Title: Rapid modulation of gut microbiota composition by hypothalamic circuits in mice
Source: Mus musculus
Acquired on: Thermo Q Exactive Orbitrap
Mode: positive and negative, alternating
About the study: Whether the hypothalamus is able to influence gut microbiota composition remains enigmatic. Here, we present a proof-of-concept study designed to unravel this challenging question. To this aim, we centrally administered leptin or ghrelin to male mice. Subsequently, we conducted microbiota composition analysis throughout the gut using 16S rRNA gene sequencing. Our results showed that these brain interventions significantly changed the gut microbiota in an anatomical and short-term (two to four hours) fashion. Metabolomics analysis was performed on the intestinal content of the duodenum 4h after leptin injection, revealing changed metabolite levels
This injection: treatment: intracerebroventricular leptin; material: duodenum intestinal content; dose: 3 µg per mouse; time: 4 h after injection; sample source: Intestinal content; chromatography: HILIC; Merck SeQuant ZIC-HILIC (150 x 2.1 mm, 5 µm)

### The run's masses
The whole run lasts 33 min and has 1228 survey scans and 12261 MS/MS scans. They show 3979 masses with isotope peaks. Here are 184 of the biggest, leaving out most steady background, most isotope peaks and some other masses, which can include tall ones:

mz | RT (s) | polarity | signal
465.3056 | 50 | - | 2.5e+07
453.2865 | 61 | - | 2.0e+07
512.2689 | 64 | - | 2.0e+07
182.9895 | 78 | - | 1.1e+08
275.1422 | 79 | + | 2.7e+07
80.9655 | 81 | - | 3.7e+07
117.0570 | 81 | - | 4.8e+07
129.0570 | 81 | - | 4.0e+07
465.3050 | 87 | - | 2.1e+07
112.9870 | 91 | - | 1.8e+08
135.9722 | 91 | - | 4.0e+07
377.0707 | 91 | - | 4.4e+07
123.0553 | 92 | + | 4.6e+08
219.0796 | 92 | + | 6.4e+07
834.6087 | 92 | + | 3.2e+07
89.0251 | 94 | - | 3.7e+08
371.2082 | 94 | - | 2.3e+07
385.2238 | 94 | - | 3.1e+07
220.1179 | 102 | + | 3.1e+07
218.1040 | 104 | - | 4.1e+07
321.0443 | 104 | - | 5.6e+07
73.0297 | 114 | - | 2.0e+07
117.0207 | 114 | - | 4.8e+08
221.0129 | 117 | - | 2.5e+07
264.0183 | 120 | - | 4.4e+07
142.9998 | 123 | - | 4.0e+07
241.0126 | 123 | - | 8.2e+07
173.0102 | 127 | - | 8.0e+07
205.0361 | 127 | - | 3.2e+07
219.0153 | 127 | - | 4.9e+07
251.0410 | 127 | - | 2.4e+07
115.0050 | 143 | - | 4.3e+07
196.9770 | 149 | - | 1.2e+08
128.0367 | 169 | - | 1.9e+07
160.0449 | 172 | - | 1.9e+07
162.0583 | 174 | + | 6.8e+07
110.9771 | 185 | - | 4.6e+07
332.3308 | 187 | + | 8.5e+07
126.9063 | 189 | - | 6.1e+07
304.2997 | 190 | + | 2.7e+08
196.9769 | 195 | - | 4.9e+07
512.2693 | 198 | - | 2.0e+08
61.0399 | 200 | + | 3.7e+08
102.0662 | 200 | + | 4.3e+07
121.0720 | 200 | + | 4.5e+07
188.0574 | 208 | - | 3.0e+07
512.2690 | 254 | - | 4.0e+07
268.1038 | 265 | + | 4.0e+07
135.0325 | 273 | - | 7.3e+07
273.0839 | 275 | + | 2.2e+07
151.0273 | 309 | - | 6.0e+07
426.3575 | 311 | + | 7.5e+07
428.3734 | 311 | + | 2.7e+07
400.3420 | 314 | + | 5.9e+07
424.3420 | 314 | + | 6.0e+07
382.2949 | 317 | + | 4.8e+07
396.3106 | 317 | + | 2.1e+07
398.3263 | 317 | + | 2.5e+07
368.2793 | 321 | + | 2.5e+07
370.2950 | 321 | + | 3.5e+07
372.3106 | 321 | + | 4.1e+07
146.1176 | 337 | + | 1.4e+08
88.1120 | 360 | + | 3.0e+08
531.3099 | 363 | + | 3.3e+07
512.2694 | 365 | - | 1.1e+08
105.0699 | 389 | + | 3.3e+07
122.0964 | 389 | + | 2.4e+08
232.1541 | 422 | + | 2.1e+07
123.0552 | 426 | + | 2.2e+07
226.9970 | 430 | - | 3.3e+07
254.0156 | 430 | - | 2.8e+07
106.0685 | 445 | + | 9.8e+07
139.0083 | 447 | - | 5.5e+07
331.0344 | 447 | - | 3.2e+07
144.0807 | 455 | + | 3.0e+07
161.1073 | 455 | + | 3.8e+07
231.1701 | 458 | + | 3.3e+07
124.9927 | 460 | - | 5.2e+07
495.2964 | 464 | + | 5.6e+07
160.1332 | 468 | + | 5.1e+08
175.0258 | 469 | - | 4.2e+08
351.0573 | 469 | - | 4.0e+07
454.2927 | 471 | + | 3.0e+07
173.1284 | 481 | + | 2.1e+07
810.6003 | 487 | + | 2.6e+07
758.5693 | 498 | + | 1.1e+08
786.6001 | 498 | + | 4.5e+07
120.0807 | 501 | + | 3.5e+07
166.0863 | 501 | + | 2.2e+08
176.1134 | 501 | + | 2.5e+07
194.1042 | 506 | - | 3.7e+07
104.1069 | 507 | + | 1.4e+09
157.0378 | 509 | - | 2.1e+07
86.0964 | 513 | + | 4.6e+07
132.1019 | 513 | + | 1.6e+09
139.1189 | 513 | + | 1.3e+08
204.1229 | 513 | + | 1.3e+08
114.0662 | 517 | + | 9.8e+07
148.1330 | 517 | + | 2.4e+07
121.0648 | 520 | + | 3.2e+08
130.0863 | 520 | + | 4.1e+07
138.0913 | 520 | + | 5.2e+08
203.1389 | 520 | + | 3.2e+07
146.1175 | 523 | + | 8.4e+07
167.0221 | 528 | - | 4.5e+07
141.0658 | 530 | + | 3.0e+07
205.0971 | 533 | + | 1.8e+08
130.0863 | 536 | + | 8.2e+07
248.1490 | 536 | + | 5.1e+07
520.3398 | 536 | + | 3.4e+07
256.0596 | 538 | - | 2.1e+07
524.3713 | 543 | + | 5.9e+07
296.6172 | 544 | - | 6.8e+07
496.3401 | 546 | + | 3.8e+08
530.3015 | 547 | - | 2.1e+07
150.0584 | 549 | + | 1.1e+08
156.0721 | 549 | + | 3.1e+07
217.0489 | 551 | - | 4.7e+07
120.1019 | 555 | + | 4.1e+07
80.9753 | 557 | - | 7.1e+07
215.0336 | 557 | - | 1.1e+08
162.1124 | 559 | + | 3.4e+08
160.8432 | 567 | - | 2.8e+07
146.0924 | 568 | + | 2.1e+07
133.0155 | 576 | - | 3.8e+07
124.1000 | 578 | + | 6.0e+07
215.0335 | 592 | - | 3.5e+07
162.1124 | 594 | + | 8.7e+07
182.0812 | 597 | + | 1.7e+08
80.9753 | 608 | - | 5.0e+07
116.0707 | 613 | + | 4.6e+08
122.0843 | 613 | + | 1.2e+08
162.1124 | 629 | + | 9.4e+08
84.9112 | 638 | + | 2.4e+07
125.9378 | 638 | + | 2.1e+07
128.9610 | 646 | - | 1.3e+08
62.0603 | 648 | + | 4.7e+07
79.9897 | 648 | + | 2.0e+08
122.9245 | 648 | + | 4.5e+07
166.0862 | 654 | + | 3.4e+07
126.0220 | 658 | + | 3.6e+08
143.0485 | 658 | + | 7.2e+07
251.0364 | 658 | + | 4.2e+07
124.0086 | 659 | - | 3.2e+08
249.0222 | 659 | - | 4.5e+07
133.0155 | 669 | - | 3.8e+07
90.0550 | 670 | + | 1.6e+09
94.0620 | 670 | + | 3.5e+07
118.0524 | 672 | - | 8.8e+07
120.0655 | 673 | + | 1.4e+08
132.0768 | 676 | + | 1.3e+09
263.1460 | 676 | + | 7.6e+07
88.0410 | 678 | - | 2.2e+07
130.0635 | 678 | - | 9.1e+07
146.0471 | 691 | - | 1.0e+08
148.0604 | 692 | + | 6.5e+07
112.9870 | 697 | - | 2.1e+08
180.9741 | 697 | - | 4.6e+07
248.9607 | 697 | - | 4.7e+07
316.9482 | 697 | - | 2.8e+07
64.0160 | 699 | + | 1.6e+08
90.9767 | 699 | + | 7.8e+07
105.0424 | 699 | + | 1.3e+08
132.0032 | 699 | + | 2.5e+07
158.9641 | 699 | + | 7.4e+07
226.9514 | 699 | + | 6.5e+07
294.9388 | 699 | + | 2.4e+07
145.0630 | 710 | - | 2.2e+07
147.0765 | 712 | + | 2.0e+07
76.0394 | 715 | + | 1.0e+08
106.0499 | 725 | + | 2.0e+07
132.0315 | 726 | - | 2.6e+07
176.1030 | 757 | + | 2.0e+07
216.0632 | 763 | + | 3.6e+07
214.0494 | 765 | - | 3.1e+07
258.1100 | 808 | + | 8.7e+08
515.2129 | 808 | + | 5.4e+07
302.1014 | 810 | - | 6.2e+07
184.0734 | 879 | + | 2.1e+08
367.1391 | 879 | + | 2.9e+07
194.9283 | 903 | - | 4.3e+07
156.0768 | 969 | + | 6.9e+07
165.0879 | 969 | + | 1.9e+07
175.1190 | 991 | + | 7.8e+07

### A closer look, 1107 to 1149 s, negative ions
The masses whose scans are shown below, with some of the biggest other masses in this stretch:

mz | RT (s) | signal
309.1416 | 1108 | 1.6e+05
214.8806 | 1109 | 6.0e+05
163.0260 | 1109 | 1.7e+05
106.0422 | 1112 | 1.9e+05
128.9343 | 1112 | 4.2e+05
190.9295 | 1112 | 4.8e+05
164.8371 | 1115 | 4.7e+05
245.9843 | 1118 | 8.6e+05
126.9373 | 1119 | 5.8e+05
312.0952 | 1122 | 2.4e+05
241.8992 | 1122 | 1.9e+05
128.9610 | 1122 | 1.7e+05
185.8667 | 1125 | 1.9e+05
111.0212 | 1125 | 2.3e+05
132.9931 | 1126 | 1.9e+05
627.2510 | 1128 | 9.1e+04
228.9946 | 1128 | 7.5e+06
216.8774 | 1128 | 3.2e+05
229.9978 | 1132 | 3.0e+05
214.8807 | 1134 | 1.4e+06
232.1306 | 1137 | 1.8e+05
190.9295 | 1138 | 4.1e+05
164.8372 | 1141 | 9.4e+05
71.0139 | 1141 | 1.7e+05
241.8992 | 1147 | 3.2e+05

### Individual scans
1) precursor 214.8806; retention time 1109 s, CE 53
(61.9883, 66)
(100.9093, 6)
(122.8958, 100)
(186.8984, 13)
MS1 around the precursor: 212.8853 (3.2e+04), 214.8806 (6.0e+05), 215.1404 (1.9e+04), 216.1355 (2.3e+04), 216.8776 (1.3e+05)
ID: Likely inorganic or metal-containing ion.

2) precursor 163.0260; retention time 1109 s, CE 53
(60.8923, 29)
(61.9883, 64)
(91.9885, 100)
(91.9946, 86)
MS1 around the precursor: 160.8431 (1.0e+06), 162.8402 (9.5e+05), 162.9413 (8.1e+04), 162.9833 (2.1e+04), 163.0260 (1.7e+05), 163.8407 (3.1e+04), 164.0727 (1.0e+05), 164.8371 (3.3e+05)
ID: Best ion formula, uncertain: C6H3N4O2-. Much of the strong signal is not assigned to this ion. The spectrum may be mixed.

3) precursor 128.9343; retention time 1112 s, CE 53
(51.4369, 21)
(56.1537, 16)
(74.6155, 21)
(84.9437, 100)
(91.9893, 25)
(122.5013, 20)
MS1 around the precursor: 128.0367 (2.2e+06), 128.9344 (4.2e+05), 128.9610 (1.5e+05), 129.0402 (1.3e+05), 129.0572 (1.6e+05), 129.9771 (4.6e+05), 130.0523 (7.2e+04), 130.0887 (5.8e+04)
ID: Likely inorganic or metal-containing ion. This scan alone may not settle the call. The spectrum may be mixed.

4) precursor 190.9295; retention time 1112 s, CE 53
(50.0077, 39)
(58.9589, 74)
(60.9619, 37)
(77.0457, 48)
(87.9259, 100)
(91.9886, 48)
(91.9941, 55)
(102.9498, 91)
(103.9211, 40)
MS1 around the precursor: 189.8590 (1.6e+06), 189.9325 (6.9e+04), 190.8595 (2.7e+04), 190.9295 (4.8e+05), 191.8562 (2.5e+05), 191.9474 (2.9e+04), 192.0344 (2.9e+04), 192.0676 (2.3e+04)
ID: Likely inorganic or metal-containing ion.

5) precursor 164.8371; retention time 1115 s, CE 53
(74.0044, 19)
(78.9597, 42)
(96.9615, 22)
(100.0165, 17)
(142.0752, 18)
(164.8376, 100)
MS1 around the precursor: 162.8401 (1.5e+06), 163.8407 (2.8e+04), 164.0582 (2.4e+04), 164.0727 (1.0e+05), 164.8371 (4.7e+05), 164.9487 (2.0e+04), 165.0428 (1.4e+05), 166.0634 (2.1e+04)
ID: Likely inorganic or metal-containing ion. This scan alone may not settle the call.

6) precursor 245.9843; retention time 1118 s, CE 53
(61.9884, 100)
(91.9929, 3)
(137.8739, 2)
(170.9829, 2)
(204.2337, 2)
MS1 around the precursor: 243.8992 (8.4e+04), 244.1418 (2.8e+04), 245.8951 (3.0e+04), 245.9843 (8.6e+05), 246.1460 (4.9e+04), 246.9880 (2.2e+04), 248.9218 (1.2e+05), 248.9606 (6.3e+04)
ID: Candidate ion formulas, none certain: C4H9NO7PS-, score 0.59. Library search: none.

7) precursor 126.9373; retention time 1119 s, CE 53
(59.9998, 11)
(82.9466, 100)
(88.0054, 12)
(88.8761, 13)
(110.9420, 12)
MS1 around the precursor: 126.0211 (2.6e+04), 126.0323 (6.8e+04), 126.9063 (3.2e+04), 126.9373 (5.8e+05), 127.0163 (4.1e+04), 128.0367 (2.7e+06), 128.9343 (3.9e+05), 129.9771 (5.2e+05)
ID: Likely inorganic or metal-containing ion.

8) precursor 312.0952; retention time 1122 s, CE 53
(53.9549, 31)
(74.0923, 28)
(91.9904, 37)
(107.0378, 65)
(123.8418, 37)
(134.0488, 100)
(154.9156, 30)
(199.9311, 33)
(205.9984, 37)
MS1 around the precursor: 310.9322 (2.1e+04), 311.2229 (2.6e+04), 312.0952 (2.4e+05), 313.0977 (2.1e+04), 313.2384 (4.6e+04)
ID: Tentatively Adenosine, Nc1ncnc2c1ncn2C1OC(CO)C(O)C1O or a related isomer (C10H13N5O4, [M+HCOO]-).
Candidates for C10H13N5O4 [M+HCOO]-, with the chance of each: Adenosine, Nc1ncnc2c1ncn2C1OC(CO)C(O)C1O (0.47) | something else (0.53)
Peak formulas, by exact mass: 134.0488 = C7H6N2O-• | 107.0378 = C6H5NO-•

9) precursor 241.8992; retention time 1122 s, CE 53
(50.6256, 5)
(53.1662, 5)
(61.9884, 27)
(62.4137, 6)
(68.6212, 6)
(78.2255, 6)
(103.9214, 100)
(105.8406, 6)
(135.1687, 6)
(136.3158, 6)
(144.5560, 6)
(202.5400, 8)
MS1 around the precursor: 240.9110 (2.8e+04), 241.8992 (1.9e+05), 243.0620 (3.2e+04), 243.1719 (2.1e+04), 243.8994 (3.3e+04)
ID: Likely inorganic or metal-containing ion. This scan alone may not settle the call.

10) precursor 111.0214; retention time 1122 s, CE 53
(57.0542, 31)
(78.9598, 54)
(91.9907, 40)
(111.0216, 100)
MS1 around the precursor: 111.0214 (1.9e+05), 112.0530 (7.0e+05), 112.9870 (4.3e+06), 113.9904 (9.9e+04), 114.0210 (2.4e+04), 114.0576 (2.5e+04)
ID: Likely inorganic or metal-containing ion. This scan alone may not settle the call.

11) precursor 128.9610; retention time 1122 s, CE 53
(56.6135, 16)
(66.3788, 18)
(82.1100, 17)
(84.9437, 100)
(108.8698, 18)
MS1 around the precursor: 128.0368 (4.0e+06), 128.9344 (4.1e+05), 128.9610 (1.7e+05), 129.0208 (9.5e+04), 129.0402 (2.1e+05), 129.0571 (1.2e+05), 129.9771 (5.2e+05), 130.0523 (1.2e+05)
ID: Likely inorganic or metal-containing ion. This scan alone may not settle the call. The spectrum may be mixed.

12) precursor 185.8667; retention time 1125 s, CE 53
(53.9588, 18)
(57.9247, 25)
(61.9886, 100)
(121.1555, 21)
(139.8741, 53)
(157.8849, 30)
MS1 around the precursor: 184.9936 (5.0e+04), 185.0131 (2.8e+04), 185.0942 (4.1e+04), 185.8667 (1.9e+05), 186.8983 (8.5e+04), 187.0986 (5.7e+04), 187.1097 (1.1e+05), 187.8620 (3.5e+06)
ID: Likely inorganic or metal-containing ion. This scan alone may not settle the call.

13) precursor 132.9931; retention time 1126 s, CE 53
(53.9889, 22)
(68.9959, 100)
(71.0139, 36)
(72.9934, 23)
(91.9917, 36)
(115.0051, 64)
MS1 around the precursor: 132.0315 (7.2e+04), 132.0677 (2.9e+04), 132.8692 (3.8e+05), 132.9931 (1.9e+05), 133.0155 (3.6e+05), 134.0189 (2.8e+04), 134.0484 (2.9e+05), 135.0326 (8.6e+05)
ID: By mass alone: 71.0139 C3H3O2-. No confident formula. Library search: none. The spectrum may be mixed.

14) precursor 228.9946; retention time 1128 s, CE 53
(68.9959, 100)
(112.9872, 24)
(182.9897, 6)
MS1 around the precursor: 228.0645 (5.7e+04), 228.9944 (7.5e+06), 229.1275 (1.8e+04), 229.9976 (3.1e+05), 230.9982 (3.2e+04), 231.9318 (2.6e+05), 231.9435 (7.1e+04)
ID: Best ion formula, uncertain: C4H3F6O4-.
Peak formulas, by exact mass: 182.9897 = C3HF6O2- loss of CH2O2 | 68.9959 = CF3-

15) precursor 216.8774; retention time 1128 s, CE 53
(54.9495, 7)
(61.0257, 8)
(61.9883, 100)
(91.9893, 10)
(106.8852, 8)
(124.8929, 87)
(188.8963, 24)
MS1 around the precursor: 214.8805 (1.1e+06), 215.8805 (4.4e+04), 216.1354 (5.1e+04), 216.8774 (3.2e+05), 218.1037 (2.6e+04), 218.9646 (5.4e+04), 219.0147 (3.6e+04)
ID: Likely inorganic or metal-containing ion.

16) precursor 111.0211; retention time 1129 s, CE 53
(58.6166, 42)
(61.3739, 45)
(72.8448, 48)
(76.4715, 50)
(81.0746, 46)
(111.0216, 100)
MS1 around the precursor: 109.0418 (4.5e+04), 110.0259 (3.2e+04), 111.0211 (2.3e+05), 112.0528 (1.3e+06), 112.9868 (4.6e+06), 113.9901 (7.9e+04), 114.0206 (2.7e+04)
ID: Likely inorganic or metal-containing ion. This scan alone may not settle the call.

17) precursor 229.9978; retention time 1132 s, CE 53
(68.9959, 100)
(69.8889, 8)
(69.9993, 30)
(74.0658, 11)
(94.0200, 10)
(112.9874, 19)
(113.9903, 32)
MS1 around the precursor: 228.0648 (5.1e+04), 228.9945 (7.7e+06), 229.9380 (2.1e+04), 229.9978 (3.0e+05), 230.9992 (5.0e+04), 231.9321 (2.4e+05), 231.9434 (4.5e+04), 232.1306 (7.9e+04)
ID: Best ion formula, uncertain: C4H3F6O4-. What was isolated is the M+1 isotope of that ion.

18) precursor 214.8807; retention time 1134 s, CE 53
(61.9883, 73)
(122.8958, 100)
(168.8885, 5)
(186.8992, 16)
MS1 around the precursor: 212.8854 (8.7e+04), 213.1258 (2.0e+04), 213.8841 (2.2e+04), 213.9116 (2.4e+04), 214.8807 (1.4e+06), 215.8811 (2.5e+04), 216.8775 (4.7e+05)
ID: Likely inorganic or metal-containing ion.

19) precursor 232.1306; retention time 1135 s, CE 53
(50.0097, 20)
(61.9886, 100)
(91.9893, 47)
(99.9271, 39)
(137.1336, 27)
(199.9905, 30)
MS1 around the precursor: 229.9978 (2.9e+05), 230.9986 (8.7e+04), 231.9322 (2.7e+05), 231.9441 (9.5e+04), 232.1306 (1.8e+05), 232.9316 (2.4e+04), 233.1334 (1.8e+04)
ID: Best ion formula, uncertain: C9H18N3O4-. This scan alone may not settle the call. The spectrum may be mixed.

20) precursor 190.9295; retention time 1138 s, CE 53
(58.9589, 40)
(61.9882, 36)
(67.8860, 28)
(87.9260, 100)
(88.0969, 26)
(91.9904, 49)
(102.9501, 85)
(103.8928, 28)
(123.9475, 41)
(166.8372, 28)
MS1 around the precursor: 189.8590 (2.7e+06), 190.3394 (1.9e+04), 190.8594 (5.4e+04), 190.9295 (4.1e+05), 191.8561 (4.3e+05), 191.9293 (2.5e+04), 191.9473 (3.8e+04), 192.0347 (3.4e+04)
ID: Likely inorganic or metal-containing ion.

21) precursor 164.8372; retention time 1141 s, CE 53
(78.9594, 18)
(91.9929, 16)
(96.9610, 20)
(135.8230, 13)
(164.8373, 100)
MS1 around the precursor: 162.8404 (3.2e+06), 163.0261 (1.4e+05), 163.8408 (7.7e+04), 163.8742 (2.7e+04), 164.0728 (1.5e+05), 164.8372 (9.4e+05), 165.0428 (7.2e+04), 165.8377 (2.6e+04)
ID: Likely inorganic or metal-containing ion.

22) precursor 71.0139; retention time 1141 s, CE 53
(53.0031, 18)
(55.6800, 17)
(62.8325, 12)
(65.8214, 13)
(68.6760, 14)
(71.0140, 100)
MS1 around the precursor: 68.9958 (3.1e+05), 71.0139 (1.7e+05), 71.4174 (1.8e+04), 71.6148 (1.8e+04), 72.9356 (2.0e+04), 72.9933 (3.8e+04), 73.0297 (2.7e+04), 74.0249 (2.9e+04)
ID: Composition C3H3O2-; not identified further. This scan alone may not settle the call.

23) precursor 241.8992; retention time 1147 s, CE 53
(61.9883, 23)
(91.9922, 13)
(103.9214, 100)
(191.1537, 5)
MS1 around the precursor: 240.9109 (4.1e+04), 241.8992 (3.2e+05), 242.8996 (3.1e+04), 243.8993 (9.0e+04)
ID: Likely inorganic or metal-containing ion. This scan alone may not settle the call.

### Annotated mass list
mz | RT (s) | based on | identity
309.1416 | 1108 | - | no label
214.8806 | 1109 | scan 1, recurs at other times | probably an inorganic or metal-containing ion (perhaps background, or a peak's tail)
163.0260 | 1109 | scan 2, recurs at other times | tentatively C6H3N4O2- (the spectrum may be mixed) (perhaps background, or a peak's tail)
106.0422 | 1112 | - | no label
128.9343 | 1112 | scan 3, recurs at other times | probably an inorganic or metal-containing ion (perhaps background, or a peak's tail)
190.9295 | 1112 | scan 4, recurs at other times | probably an inorganic or metal-containing ion (perhaps background, or a peak's tail)
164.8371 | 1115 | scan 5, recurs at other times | probably an inorganic or metal-containing ion (perhaps background, or a peak's tail)
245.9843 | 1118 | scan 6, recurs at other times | no label (perhaps background, or a peak's tail)
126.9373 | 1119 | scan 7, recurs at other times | probably an inorganic or metal-containing ion (perhaps background, or a peak's tail)
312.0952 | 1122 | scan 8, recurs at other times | tentatively Adenosine or an isomer, C10H13N5O4 [M+HCOO]- (perhaps background, or a peak's tail)
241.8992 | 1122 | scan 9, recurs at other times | probably an inorganic or metal-containing ion (perhaps background, or a peak's tail)
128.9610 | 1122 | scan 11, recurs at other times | probably an inorganic or metal-containing ion (perhaps background, or a peak's tail)
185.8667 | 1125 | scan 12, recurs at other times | probably an inorganic or metal-containing ion (perhaps background, or a peak's tail)
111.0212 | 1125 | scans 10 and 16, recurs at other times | probably an inorganic or metal-containing ion (perhaps background, or a peak's tail)
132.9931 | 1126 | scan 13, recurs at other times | no label (perhaps background, or a peak's tail)
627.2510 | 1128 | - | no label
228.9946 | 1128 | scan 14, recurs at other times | tentatively C4H3F6O4- (perhaps background, or a peak's tail)
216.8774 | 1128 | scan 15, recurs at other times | probably an inorganic or metal-containing ion (perhaps background, or a peak's tail)
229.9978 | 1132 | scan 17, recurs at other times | perhaps an isotope peak of C4H3F6O4- (perhaps background, or a peak's tail)
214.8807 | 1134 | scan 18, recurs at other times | probably an inorganic or metal-containing ion (perhaps background, or a peak's tail)
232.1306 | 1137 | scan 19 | tentatively C9H18N3O4- (the spectrum may be mixed)
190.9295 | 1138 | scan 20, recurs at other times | probably an inorganic or metal-containing ion (perhaps background, or a peak's tail)
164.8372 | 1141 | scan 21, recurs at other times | probably an inorganic or metal-containing ion (perhaps background, or a peak's tail)
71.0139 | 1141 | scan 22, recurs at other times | probably C3H3O2- (perhaps background, or a peak's tail)
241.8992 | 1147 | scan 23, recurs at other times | probably an inorganic or metal-containing ion (perhaps background, or a peak's tail)